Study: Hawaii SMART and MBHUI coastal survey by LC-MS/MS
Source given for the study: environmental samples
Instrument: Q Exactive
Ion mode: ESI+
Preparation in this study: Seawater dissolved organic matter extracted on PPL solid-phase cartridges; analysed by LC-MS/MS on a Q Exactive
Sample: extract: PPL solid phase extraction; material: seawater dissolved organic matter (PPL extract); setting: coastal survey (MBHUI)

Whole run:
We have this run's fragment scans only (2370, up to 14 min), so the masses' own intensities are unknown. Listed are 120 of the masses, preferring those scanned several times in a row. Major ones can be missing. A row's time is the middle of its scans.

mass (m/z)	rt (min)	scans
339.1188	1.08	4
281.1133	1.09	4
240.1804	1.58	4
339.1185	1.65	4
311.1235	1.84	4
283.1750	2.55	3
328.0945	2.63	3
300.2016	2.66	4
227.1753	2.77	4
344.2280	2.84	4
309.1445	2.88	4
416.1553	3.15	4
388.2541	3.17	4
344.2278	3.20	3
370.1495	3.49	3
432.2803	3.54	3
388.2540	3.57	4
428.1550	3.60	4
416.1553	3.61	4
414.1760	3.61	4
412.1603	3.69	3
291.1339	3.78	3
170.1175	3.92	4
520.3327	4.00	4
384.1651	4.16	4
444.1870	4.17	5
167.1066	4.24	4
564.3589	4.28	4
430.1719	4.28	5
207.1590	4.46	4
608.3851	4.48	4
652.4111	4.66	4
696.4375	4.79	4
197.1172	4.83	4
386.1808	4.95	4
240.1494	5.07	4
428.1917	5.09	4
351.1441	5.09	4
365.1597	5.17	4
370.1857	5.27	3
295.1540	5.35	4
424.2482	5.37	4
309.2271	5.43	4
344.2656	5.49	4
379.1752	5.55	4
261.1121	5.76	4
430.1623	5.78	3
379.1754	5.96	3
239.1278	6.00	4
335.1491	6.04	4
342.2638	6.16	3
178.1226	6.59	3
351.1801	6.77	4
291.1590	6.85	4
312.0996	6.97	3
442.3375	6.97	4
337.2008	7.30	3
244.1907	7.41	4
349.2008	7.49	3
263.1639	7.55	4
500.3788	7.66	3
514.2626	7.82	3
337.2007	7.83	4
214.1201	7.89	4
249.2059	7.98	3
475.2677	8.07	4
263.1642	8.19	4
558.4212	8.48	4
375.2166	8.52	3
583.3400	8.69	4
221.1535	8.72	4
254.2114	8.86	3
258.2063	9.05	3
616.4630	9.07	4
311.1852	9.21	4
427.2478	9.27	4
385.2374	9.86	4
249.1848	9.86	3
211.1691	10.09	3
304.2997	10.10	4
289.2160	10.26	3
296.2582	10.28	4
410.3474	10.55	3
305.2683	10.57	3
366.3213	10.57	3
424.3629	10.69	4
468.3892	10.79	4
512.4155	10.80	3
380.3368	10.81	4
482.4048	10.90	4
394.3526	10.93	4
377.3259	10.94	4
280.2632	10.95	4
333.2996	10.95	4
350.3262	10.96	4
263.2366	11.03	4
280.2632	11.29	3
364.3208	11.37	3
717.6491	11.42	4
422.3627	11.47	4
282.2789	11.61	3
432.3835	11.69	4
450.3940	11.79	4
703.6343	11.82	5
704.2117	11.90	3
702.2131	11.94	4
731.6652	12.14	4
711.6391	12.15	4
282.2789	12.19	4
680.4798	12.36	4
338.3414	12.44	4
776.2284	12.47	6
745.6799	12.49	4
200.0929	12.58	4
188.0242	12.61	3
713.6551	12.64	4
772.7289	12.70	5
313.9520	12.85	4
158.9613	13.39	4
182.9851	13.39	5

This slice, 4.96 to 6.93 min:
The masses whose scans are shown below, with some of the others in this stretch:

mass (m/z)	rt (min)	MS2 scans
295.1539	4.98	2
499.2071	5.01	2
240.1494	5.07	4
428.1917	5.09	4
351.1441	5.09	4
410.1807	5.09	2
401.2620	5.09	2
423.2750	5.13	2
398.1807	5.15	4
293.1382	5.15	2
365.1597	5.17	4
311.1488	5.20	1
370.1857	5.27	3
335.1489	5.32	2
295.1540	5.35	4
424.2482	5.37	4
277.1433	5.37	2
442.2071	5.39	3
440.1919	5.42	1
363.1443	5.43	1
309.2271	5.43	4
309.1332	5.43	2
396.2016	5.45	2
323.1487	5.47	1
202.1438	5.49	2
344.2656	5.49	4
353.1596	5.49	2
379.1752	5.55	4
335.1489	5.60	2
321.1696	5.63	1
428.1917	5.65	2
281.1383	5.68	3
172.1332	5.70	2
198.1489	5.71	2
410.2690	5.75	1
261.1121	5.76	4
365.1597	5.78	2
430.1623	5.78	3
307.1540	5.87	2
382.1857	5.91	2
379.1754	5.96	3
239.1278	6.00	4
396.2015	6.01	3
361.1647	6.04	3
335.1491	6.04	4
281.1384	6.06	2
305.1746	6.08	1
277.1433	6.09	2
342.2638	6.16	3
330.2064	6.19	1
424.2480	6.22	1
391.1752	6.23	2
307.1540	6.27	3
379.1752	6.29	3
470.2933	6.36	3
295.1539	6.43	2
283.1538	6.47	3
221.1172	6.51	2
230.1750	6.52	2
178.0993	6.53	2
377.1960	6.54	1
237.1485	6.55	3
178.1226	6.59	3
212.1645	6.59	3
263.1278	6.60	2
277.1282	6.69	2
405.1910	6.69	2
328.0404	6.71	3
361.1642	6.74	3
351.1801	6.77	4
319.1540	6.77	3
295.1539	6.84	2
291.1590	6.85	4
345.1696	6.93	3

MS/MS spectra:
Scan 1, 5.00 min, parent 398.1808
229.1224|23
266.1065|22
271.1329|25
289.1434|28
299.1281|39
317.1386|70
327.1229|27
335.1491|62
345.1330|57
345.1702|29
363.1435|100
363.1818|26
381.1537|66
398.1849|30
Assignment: Likely formula C19H24O8 ([M+NH4]+, ion C19H28NO8+). Confidence 0.98.
Peak assignments:
  229.1224 = C15H17O2+ (loss of C4H11NO6)
  271.1329 = C17H19O3+
  289.1434 = C17H21O4+ (loss of C2H7NO4)
  299.1281 = C18H19O4+
  317.1386 = C18H21O5+
  327.1229 = C19H19O5+
  335.1491 = C18H23O6+ (loss of CH5NO2)
  345.1330 = C19H21O6+ (loss of 2 H2O + NH3)
  363.1435 = C19H23O7+ (loss of H2O + NH3)
  398.1849 = C19H28NO8+ (precursor)

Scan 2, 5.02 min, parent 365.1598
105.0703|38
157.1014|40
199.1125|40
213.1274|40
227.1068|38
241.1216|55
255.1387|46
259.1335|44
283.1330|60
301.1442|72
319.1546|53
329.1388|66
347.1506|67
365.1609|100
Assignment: Composition C19H25O7+; not identified further. Confidence 1.00.
Peak assignments:
  105.0703 = C8H9+
  157.1014 = C12H13+
  199.1125 = C14H15O+ (loss of C5H10O6)
  213.1274 = C15H17O+ (loss of C4H8O6)
  227.1068 = C15H15O2+ (loss of C4H10O5)
  255.1387 = C17H19O2+ (loss of C2H6O5)
  259.1335 = C16H19O3+ (loss of C3H6O4)
  283.1330 = C18H19O3+
  301.1442 = C18H21O4+ (loss of CH2O2 + H2O)
  319.1546 = C18H23O5+ (loss of CH2O2)
  329.1388 = C19H21O5+ (loss of 2 H2O)
  347.1506 = C19H23O6+ (loss of H2O)
  365.1609 = C19H25O7+ (precursor)

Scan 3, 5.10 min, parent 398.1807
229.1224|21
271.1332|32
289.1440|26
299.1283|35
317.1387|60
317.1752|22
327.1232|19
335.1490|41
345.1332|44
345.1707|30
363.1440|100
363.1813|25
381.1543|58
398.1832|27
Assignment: Composition C19H28NO8+; not identified further. Confidence 1.00.
Peak assignments:
  229.1224 = C15H17O2+ (loss of C4H11NO6)
  271.1332 = C17H19O3+
  289.1440 = C17H21O4+ (loss of C2H7NO4)
  299.1283 = C18H19O4+
  317.1387 = C18H21O5+
  327.1232 = C19H19O5+
  335.1490 = C18H23O6+ (loss of CH5NO2)
  345.1332 = C19H21O6+ (loss of 2 H2O + NH3)
  363.1440 = C19H23O7+ (loss of H2O + NH3)
  381.1543 = C19H25O8+ (loss of NH3)
  398.1832 = C19H28NO8+ (precursor)

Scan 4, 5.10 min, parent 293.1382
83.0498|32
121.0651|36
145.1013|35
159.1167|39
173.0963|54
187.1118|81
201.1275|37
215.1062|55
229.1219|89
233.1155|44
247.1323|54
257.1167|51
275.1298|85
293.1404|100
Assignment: Composition C16H21O5+; not identified further. Confidence 1.00.
Peak assignments:
  83.0498 = C5H7O+
  121.0651 = C8H9O+ (loss of C8H12O4)
  159.1167 = C12H15+ (loss of C4H6O5)
  173.0963 = C12H13O+ (loss of C4H8O4)
  187.1118 = C13H15O+ (loss of C3H6O4)
  201.1275 = C14H17O+ (loss of C2H4O4)
  215.1062 = C14H15O2+ (loss of C2H6O3)
  229.1219 = C15H17O2+ (loss of CH2O2 + H2O)
  293.1404 = C16H21O5+ (precursor)

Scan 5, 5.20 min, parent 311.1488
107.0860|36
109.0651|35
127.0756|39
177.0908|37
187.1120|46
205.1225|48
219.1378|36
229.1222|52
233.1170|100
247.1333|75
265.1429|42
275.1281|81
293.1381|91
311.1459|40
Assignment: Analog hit: Verrucarol | CC1=CC2OC3CC(O)C(C)(C2(CO)CC1)C31CO1 | [M+H]+ | delta +43.9898 | +CO2. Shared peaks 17, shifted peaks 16. Ion C16H23O6+, neutral C16H22O6. The link is tentative.
Peak assignments:
  107.0860 = C8H11+
  109.0651 = C7H9O+
  127.0756 = C7H11O2+ (loss of C9H12O4)
  177.0908 = C11H13O2+ (loss of C5H10O4)
  187.1120 = C13H15O+ (loss of C3H8O5)
  205.1225 = C13H17O2+ (loss of C3H6O4)
  219.1378 = C14H19O2+ (loss of C2H4O4)
  229.1222 = C15H17O2+
  233.1170 = C14H17O3+ (loss of C2H6O3)
  247.1333 = C15H19O3+ (loss of CH2O2 + H2O)
  275.1281 = C16H19O4+ (loss of 2 H2O)
  293.1381 = C16H21O5+ (loss of H2O)
  311.1459 = C16H23O6+ (precursor)

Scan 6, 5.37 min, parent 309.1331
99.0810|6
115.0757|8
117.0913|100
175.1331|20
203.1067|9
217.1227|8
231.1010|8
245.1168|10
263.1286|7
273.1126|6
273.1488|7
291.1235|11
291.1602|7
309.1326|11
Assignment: Likely formula C16H20O6 ([M+H]+, ion C16H21O6+). Confidence 0.88.
Peak assignments:
  99.0810 = C6H11O+
  115.0757 = C6H11O2+ (loss of C10H10O4)
  117.0913 = C6H13O2+ (loss of C10H8O4)
  203.1067 = C13H15O2+ (loss of C3H6O4)
  217.1227 = C14H17O2+ (loss of C2H4O4)
  245.1168 = C15H17O3+ (loss of CH2O2 + H2O)
  263.1286 = C15H19O4+ (loss of CH2O2)
  273.1126 = C16H17O4+ (loss of 2 H2O)
  291.1235 = C16H19O5+ (loss of H2O)
  309.1326 = C16H21O6+ (precursor)

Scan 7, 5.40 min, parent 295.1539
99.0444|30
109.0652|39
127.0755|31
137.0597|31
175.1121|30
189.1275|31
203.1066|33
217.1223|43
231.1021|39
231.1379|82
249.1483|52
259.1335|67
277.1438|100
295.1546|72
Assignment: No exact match. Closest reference: Damsin, C=C1C(=O)OC2C1CCC(C)C1CCC(=O)C12C ([M+H]+ 249.1485), shifted by +46.0055 (+CH2O2). 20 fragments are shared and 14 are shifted. Ion C16H23O5+, neutral C16H22O5. Treat the relationship as a lead only.
Peak assignments:
  109.0652 = C7H9O+ (loss of C9H14O4)
  127.0755 = C7H11O2+ (loss of C9H12O3)
  137.0597 = C8H9O2+ (loss of C8H14O3)
  175.1121 = C12H15O+ (loss of C4H8O4)
  189.1275 = C13H17O+ (loss of C3H6O4)
  203.1066 = C13H15O2+ (loss of C3H8O3)
  217.1223 = C14H17O2+ (loss of C2H6O3)
  231.1379 = C15H19O2+ (loss of CH2O2 + H2O)
  249.1483 = C15H21O3+ (loss of CH2O2)
  259.1335 = C16H19O3+ (loss of 2 H2O)
  277.1438 = C16H21O4+ (loss of H2O)
  295.1546 = C16H23O5+ (precursor)

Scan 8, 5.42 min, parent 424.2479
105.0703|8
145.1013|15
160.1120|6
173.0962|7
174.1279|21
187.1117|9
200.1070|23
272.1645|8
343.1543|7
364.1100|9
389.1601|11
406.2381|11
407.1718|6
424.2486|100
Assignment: Ion formula probably C26H34NO4+. Confidence 0.79.
Peak assignments:
  105.0703 = C8H9+
  160.1120 = C11H14N+
  173.0962 = C12H13O+
  174.1279 = C12H16N+
  187.1117 = C13H15O+
  200.1070 = C13H14NO+
  272.1645 = C17H22NO2+ (loss of C9H12O2)
  406.2381 = C26H32NO3+ (loss of H2O)
  424.2486 = C26H34NO4+ (precursor)

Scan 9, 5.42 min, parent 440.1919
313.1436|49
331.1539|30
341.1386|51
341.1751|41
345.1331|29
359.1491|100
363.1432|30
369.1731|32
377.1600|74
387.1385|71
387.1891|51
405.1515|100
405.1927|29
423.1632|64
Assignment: Composition C21H30NO9+; not identified further. Confidence 1.00.
Peak assignments:
  313.1436 = C19H21O4+
  331.1539 = C19H23O5+ (loss of C2H7NO4)
  341.1386 = C20H21O5+
  345.1331 = C19H21O6+
  359.1491 = C20H23O6+
  377.1600 = C20H25O7+ (loss of CH5NO2)
  387.1891 = C18H29NO8+•

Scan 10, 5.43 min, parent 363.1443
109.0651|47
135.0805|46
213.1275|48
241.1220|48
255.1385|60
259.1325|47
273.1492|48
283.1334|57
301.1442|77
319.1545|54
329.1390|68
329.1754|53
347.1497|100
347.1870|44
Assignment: Composition C19H23O7+; not identified further. Confidence 0.99.
Peak assignments:
  109.0651 = C7H9O+
  135.0805 = C9H11O+
  213.1275 = C15H17O+ (loss of C4H6O6)
  241.1220 = C16H17O2+ (loss of C3H6O5)
  255.1385 = C17H19O2+ (loss of C2H4O5)
  259.1325 = C16H19O3+ (loss of C3H4O4)
  273.1492 = C17H21O3+ (loss of C2H2O4)
  283.1334 = C18H19O3+ (loss of CH4O4)
  301.1442 = C18H21O4+ (loss of CH2O3)
  319.1545 = C18H23O5+ (loss of CO2)

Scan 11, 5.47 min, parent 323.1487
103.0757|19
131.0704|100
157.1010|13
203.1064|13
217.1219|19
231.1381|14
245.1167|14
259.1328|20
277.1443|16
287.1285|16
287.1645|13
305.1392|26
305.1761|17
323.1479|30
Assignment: Composition C17H23O6+; not identified further. Confidence 1.00.
Peak assignments:
  103.0757 = C5H11O2+
  131.0704 = C6H11O3+ (loss of C11H12O3)
  157.1010 = C12H13+ (loss of C5H10O6)
  203.1064 = C13H15O2+ (loss of C4H8O4)
  217.1219 = C14H17O2+ (loss of C3H6O4)
  231.1381 = C15H19O2+ (loss of C2H4O4)
  245.1167 = C15H17O3+ (loss of C2H6O3)
  259.1328 = C16H19O3+ (loss of CH2O2 + H2O)
  277.1443 = C16H21O4+ (loss of CH2O2)
  287.1285 = C17H19O4+ (loss of 2 H2O)
  305.1392 = C17H21O5+ (loss of H2O)
  323.1479 = C17H23O6+ (precursor)

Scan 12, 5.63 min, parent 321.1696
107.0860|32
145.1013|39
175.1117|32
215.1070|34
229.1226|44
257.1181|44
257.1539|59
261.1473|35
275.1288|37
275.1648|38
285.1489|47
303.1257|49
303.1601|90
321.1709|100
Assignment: Likely formula C18H24O5 ([M+H]+, ion C18H25O5+). Confidence 0.88.
Peak assignments:
  107.0860 = C8H11+
  175.1117 = C12H15O+ (loss of C6H10O4)
  215.1070 = C14H15O2+ (loss of C4H10O3)
  229.1226 = C15H17O2+ (loss of C3H8O3)
  257.1181 = C16H17O3+
  257.1539 = C17H21O2+ (loss of CH2O2 + H2O)
  275.1288 = C16H19O4+ (loss of C2H6O)
  275.1648 = C17H23O3+ (loss of CH2O2)
  285.1489 = C18H21O3+ (loss of 2 H2O)
  303.1601 = C18H23O4+ (loss of H2O)
  321.1709 = C18H25O5+ (precursor)

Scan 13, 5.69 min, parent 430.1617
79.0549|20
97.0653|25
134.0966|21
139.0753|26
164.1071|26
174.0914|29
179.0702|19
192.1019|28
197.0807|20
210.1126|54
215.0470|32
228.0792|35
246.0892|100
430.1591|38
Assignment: Probably not a sample metabolite as such: calcium adduct ion, CaC17H30N2O8+. Confidence 0.54.

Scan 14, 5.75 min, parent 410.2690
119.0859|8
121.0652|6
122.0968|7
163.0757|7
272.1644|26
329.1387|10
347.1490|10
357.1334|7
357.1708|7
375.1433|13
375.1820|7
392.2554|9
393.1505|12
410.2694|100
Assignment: Ion formula probably C26H36NO3+. Confidence 0.58.
Peak assignments:
  119.0859 = C9H11+
  121.0652 = C8H9O+
  122.0968 = C8H12N+
  163.0757 = C10H11O2+
  272.1644 = C17H22NO2+ (loss of C9H14O)
  410.2694 = C26H36NO3+ (precursor)

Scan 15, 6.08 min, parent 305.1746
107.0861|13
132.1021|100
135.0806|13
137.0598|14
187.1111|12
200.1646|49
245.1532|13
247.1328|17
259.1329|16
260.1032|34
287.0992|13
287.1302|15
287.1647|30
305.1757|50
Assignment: Ion formula probably C18H25O4+. Confidence 0.89.
Peak assignments:
  107.0861 = C8H11+ (loss of C10H14O4)
  135.0806 = C9H11O+ (loss of C9H14O3)
  137.0598 = C8H9O2+ (loss of C10H16O2)
  245.1532 = C16H21O2+ (loss of C2H4O2)
  247.1328 = C15H19O3+ (loss of C3H6O)
  259.1329 = C16H19O3+ (loss of C2H6O)
  287.1647 = C18H23O3+ (loss of H2O)
  305.1757 = C18H25O4+ (precursor)
Structure candidates for C18H24O4 [M+H]+, most likely first:
  C=C1C(=O)OC2C=C(C)C=CC3OC3(C)CC(OCCC)C12 0.07
  C=C1C(=O)OC2C=C(C)C=CC3OC3(C)CC(OC(C)C)C12 0.05
  CC1=CC2(C)C(C3C(C)=CC2(C)C(=O)C3(C)O)C(C)(O)C1=O 0.04
  not listed 0.84

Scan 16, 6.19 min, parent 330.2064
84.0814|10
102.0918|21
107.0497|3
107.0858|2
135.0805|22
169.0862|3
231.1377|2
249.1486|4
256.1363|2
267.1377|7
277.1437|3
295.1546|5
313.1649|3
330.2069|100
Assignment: Tentatively CN(C)CC(O)COc1ccc(C(C)(C)c2ccc(O)cc2)cc1 or a related isomer (C20H27NO3, [M+H]+). Confidence 0.50. Likely class: Benzene and substituted derivatives.
Peak assignments:
  84.0814 = C5H10N+
  102.0918 = C5H12NO+
  107.0497 = C7H7O+
  107.0858 = C8H11+
  135.0805 = C9H11O+ (loss of C11H17NO2)
  169.0862 = C9H13O3+ (loss of C11H15N)
  231.1377 = C15H19O2+ (loss of C5H9NO)
  249.1486 = C15H21O3+ (loss of C5H7N)
  267.1377 = C18H19O2+
  330.2069 = C20H28NO3+ (precursor)
Structure candidates for C20H27NO3 [M+H]+, most likely first:
  CN(C)CC(O)COc1ccc(C(C)(C)c2ccc(O)cc2)cc1 0.35
  CCNCC(O)COc1ccc(C(C)(C)c2ccc(O)cc2)cc1 (in silico) 0.07
  not listed 0.58

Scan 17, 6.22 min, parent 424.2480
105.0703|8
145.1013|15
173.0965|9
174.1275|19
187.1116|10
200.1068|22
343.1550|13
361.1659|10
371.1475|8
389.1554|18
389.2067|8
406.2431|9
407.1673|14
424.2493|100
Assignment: Ion formula probably C26H34NO4+. Confidence 0.79.
Peak assignments:
  105.0703 = C8H9+
  173.0965 = C12H13O+
  174.1275 = C12H16N+
  187.1116 = C13H15O+
  200.1068 = C13H14NO+
  424.2493 = C26H34NO4+ (precursor)

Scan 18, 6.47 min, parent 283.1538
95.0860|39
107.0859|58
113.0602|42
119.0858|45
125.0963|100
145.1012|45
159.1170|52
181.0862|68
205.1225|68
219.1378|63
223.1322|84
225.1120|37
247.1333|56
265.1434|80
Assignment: Likely formula C15H22O5 ([M+H]+, ion C15H23O5+). Confidence 0.76.
Peak assignments:
  95.0860 = C7H11+ (loss of C8H12O5)
  107.0859 = C8H11+ (loss of C7H12O5)
  113.0602 = C6H9O2+ (loss of C9H14O3)
  119.0858 = C9H11+ (loss of C6H12O5)
  125.0963 = C8H13O+ (loss of C7H10O4)
  159.1170 = C12H15+ (loss of C3H8O5)
  181.0862 = C10H13O3+ (loss of C5H10O2)
  205.1225 = C13H17O2+ (loss of C2H6O3)
  219.1378 = C14H19O2+ (loss of CH2O2 + H2O)
  225.1120 = C12H17O4+ (loss of C3H6O)
  247.1333 = C15H19O3+ (loss of 2 H2O)
  265.1434 = C15H21O4+ (loss of H2O)

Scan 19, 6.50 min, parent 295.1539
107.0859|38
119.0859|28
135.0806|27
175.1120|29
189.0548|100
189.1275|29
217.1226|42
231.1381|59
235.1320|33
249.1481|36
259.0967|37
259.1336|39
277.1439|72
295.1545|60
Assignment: Likely formula C16H22O5 ([M+H]+, ion C16H23O5+). Confidence 0.86.
Peak assignments:
  107.0859 = C8H11+ (loss of C8H12O5)
  119.0859 = C9H11+ (loss of C7H12O5)
  135.0806 = C9H11O+ (loss of C7H12O4)
  175.1120 = C12H15O+ (loss of C4H8O4)
  189.1275 = C13H17O+ (loss of C3H6O4)
  217.1226 = C14H17O2+ (loss of C2H6O3)
  231.1381 = C15H19O2+ (loss of CH2O2 + H2O)
  249.1481 = C15H21O3+ (loss of CH2O2)
  259.1336 = C16H19O3+ (loss of 2 H2O)
  277.1439 = C16H21O4+ (loss of H2O)
  295.1545 = C16H23O5+ (precursor)
Structure candidates for C16H22O5 [M+H]+, most likely first:
  CC1=C(C=O)OC2OC3(C)CCC4C(C)CCC1C24OO3 0.19
  C=C1C(=O)OC2OC3(C)CCC4C(C)CCC1(C)C24OO3 0.19
  CC1CCC2C(C)C(=O)OC3OC4(C)CCC1C32C(=O)O4 0.06
  CC=C1C(=O)OC2OC3(C)CCC4C(C)CCC1C24OO3 0.04
  CC(C=O)=C1CCC(C)(O)C23CC(=O)OC2OCCCC13 0.03
  not listed 0.49

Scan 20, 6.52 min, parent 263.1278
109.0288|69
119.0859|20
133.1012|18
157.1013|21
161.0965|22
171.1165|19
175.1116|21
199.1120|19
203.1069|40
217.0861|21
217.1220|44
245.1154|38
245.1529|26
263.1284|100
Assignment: Likely formula C15H18O4 ([M+H]+, ion C15H19O4+). Confidence 0.85.
Peak assignments:
  109.0288 = C6H5O2+ (loss of C9H14O2)
  119.0859 = C9H11+ (loss of C6H8O4)
  157.1013 = C12H13+ (loss of C3H6O4)
  161.0965 = C11H13O+ (loss of C4H6O3)
  171.1165 = C13H15+ (loss of C2H4O4)
  175.1116 = C12H15O+ (loss of C3H4O3)
  199.1120 = C14H15O+ (loss of CH2O2 + H2O)
  203.1069 = C13H15O2+ (loss of C2H4O2)
  217.0861 = C13H13O3+ (loss of C2H6O)
  217.1220 = C14H17O2+ (loss of CH2O2)
  263.1284 = C15H19O4+ (precursor)

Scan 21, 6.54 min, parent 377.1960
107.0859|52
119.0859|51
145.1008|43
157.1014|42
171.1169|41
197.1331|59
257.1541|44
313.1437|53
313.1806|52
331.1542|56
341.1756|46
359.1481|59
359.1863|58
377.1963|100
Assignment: Likely formula C21H28O6 ([M+H]+, ion C21H29O6+). Confidence 0.88.
Peak assignments:
  107.0859 = C8H11+
  119.0859 = C9H11+
  157.1014 = C12H13+
  171.1169 = C13H15+
  197.1331 = C15H17+ (loss of C6H12O6)
  257.1541 = C17H21O2+ (loss of C4H8O4)
  313.1437 = C19H21O4+
  313.1806 = C20H25O3+ (loss of CH2O2 + H2O)
  331.1542 = C19H23O5+ (loss of C2H6O)
  341.1756 = C21H25O4+ (loss of 2 H2O)
  359.1863 = C21H27O5+ (loss of H2O)
  377.1963 = C21H29O6+ (precursor)
Structure candidates for C21H28O6 [M+H]+, most likely first:
  picrasin B, COC1=C(C)C2CC(=O)OC3CC4C(C)CC(O)C(=O)C4(C)C(C1=O)C32C 0.11
  not listed 0.89

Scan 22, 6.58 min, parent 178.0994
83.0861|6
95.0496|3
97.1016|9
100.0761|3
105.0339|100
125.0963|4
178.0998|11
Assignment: [M+H]+ of C8H16ClNO; best candidate, uncertain: 8-chlorooctanamide, NC(=O)CCCCCCCCl. Confidence 0.57.
Peak assignments:
  83.0861 = C6H11+ (loss of C2H6ClNO)
  97.1016 = C7H13+ (loss of CH4ClNO)
  178.0998 = C8H17ClNO+ (precursor)
Structure candidates for C8H16ClNO [M+H]+, most likely first:
  8-chlorooctanamide, NC(=O)CCCCCCCCl 0.57
  not listed 0.43

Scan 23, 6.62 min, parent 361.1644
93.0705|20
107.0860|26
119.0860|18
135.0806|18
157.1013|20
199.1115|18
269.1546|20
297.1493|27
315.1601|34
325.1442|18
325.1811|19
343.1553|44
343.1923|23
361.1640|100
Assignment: Ion formula probably C18H26NaO6+. Confidence 0.73.
Peak assignments:
  93.0705 = C7H9+
  107.0860 = C8H11+
  119.0860 = C9H11+
  135.0806 = C9H11O+
  157.1013 = C12H13+
  199.1115 = C14H15O+
  269.1546 = C18H21O2+
  361.1640 = C18H26NaO6+ (precursor)

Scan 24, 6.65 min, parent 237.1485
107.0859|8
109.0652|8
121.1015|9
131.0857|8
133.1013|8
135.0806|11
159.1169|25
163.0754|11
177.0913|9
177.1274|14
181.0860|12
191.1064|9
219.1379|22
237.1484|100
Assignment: Likely formula C14H20O3 ([M+H]+, ion C14H21O3+). Confidence 0.89.
Peak assignments:
  107.0859 = C8H11+ (loss of C6H10O3)
  109.0652 = C7H9O+ (loss of C7H12O2)
  131.0857 = C10H11+ (loss of C4H10O3)
  135.0806 = C9H11O+ (loss of C5H10O2)
  159.1169 = C12H15+ (loss of C2H6O3)
  163.0754 = C10H11O2+ (loss of C4H10O)
  177.0913 = C11H13O2+ (loss of C3H8O)
  177.1274 = C12H17O+ (loss of C2H4O2)
  181.0860 = C10H13O3+ (loss of C4H8)
  191.1064 = C12H15O2+ (loss of C2H6O)
  219.1379 = C14H19O2+ (loss of H2O)
  237.1484 = C14H21O3+ (precursor)

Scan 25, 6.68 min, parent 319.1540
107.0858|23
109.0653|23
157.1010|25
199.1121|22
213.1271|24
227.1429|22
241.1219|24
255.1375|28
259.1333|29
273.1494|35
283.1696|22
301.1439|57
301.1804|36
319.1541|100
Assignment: [M+H]+ of C18H22O5; best candidate, uncertain: Laurycolactone A, CC1=CC(=O)C2(C)C1CC(=O)C1(C)C3C(=O)OC(C3C)C(O)C21. Confidence 0.63.
Peak assignments:
  107.0858 = C8H11+
  109.0653 = C7H9O+
  157.1010 = C12H13+ (loss of C6H10O5)
  199.1121 = C14H15O+ (loss of C4H8O4)
  213.1271 = C15H17O+ (loss of C3H6O4)
  227.1429 = C16H19O+ (loss of C2H4O4)
  241.1219 = C16H17O2+ (loss of C2H6O3)
  255.1375 = C17H19O2+ (loss of CH2O2 + H2O)
  259.1333 = C16H19O3+ (loss of C2H4O2)
  273.1494 = C17H21O3+ (loss of CH2O2)
  301.1439 = C18H21O4+ (loss of H2O)
  319.1541 = C18H23O5+ (precursor)
Structure candidates for C18H22O5 [M+H]+, most likely first:
  Laurycolactone A, CC1=CC(=O)C2(C)C1CC(=O)C1(C)C3C(=O)OC(C3C)C(O)C21 0.63
  3-hydroxy-5,17-dioxo-4,5-secoestra-2,10-diene-3-oic acid, CC12CCC3C(=CC=C(O)C(=O)O)C(=O)CCC3C1CCC2=O 0.05
  CC1=C(C)C2OC1C1(CC(=O)O)C3(C)CC4OC(=O)C21C4(C)C3 0.04
  CC12CCC3C(CCC45OC4C(=O)C4OC4C35O)C1CCC2=O 0.04
  not listed 0.24

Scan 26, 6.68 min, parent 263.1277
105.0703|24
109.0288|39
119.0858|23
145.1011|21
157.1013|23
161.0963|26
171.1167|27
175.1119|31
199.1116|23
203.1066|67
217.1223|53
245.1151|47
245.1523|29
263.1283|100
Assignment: Likely formula C15H18O4 ([M+H]+, ion C15H19O4+). Confidence 0.85.
Peak assignments:
  105.0703 = C8H9+ (loss of C7H10O4)
  109.0288 = C6H5O2+ (loss of C9H14O2)
  119.0858 = C9H11+ (loss of C6H8O4)
  157.1013 = C12H13+ (loss of C3H6O4)
  161.0963 = C11H13O+ (loss of C4H6O3)
  171.1167 = C13H15+ (loss of C2H4O4)
  175.1119 = C12H15O+ (loss of C3H4O3)
  199.1116 = C14H15O+ (loss of CH2O2 + H2O)
  203.1066 = C13H15O2+ (loss of C2H4O2)
  217.1223 = C14H17O2+ (loss of CH2O2)
  263.1283 = C15H19O4+ (precursor)

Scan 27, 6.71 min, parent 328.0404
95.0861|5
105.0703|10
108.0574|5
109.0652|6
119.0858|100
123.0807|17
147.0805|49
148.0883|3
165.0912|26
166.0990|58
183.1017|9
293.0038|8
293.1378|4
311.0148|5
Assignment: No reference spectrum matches. Tentative formulas, best first: C14H15ClNO4S+, score 0.38. Low-mass fragments fit 123.0807 C8H11O+, 119.0858 C9H11+, 109.0652 C7H9O+, 105.0703 C8H9+.

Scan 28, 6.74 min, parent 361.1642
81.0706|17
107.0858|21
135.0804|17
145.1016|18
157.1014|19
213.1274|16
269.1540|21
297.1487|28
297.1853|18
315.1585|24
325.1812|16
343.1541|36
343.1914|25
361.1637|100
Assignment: Ion formula probably C18H26NaO6+. Confidence 0.73.
Peak assignments:
  81.0706 = C6H9+
  107.0858 = C8H11+
  135.0804 = C9H11O+
  157.1014 = C12H13+
  213.1274 = C15H17O+
  269.1540 = C18H21O2+
  361.1637 = C18H26NaO6+ (precursor)

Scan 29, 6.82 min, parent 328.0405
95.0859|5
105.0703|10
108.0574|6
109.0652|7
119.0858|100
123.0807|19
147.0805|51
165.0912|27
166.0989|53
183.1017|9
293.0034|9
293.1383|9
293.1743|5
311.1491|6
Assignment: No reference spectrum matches. Tentative formulas, best first: C14H15ClNO4S+, score 0.38. Low-mass fragments fit 123.0807 C8H11O+, 119.0858 C9H11+, 109.0652 C7H9O+, 105.0703 C8H9+, 95.0859 C7H11+.

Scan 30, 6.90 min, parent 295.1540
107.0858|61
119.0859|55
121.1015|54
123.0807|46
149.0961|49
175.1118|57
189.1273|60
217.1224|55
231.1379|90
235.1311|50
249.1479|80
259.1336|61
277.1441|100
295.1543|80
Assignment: Likely formula C16H22O5 ([M+H]+, ion C16H23O5+). Confidence 0.87.
Peak assignments:
  107.0858 = C8H11+ (loss of C8H12O5)
  119.0859 = C9H11+ (loss of C7H12O5)
  123.0807 = C8H11O+ (loss of C8H12O4)
  149.0961 = C10H13O+ (loss of C6H10O4)
  175.1118 = C12H15O+ (loss of C4H8O4)
  189.1273 = C13H17O+ (loss of C3H6O4)
  217.1224 = C14H17O2+ (loss of C2H6O3)
  231.1379 = C15H19O2+ (loss of CH2O2 + H2O)
  259.1336 = C16H19O3+ (loss of 2 H2O)
  277.1441 = C16H21O4+ (loss of H2O)
  295.1543 = C16H23O5+ (precursor)

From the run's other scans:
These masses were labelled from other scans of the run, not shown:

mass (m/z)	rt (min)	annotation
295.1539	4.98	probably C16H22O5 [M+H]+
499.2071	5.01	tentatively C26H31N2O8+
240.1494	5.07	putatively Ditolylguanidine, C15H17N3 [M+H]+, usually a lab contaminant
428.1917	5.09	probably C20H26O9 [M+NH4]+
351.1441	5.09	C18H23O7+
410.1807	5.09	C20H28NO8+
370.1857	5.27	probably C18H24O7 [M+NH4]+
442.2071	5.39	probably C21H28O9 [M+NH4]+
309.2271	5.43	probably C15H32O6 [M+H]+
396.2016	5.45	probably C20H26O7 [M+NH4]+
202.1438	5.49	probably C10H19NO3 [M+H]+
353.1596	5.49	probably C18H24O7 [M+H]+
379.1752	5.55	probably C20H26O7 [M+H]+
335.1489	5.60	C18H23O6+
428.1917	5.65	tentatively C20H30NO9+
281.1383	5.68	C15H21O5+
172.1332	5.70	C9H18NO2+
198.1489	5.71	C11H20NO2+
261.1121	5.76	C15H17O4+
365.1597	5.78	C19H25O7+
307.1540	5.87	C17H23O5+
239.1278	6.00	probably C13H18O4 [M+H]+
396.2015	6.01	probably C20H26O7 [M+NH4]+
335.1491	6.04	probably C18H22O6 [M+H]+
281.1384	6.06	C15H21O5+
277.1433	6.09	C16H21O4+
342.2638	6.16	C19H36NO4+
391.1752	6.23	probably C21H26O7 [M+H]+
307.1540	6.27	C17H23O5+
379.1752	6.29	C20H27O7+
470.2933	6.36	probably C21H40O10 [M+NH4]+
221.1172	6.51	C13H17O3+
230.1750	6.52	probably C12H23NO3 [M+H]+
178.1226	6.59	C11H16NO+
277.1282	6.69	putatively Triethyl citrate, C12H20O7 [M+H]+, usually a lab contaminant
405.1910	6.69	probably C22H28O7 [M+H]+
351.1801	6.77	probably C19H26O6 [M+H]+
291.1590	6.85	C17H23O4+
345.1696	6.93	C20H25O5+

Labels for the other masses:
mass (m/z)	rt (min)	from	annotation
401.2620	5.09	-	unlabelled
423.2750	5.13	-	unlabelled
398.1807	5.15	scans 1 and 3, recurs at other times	probably C19H24O8 [M+NH4]+ (perhaps background, or a peak's tail)
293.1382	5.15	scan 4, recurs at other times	C16H21O5+ (perhaps background, or a peak's tail)
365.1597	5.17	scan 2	C19H25O7+
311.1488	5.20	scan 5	probably C16H22O6 [M+H]+
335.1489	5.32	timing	probably [M+H-H2O]+ of the molecule that gives 370.1857 (C18H24O7)
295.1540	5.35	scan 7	probably C16H22O5 [M+H]+
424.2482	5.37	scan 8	tentatively C26H34NO4+
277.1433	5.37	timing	probably [M+H-H2O]+ of the molecule that gives 295.1540 (C16H22O5)
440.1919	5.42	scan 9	C21H30NO9+
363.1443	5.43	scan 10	C19H23O7+
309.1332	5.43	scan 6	probably C16H20O6 [M+H]+
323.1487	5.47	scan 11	C17H23O6+
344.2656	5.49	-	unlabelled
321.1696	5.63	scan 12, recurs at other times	probably C18H24O5 [M+H]+ (perhaps background, or a peak's tail)
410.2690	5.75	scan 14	tentatively C26H36NO3+
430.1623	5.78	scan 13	probably a calcium adduct ion
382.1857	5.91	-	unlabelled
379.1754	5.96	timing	probably [M+H]+ of the molecule that gives 396.2015 (C20H26O7)
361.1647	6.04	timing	probably [M+H-H2O]+ of the molecule that gives 396.2015 (C20H26O7)
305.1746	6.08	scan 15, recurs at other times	tentatively C18H25O4+ (perhaps background, or a peak's tail)
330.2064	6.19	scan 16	tentatively CN(C)CC(O)COc1ccc(C(C)(C)c2ccc(O)cc2)cc1 or an isomer, C20H27NO3 [M+H]+, usually a lab contaminant
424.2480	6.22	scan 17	tentatively C26H34NO4+
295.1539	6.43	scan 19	probably C16H22O5 [M+H]+
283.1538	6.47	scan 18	probably C15H22O5 [M+H]+
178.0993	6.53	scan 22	tentatively 8-chlorooctanamide, C8H16ClNO [M+H]+
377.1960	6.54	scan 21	probably C21H28O6 [M+H]+
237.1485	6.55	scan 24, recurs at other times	probably C14H20O3 [M+H]+ (perhaps background, or a peak's tail)
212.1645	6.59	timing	probably [M+H-H2O]+ of the molecule that gives 230.1750 (C12H23NO3)
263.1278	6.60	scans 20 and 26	probably C15H18O4 [M+H]+
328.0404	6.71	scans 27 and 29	unlabelled
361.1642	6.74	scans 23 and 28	tentatively C18H26NaO6+
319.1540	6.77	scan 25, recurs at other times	tentatively Laurycolactone A, C18H22O5 [M+H]+ (perhaps background, or a peak's tail)
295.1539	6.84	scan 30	probably C16H22O5 [M+H]+

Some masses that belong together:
- At 5.27 min, 2 masses probably come from one molecule, C18H24O7: 370.1857 [M+NH4]+ and 335.1489 [M+H-H2O]+.
- At 5.35 min, 2 masses probably come from one molecule, C16H22O5: 295.1540 [M+H]+ and 277.1433 [M+H-H2O]+.
- At 6.01 min, 3 masses probably come from one molecule, C20H26O7: 396.2015 [M+NH4]+, 379.1754 [M+H]+ and 361.1647 [M+H-H2O]+.
- At 6.52 min, 2 masses probably come from one molecule, C12H23NO3: 230.1750 [M+H]+ and 212.1645 [M+H-H2O]+.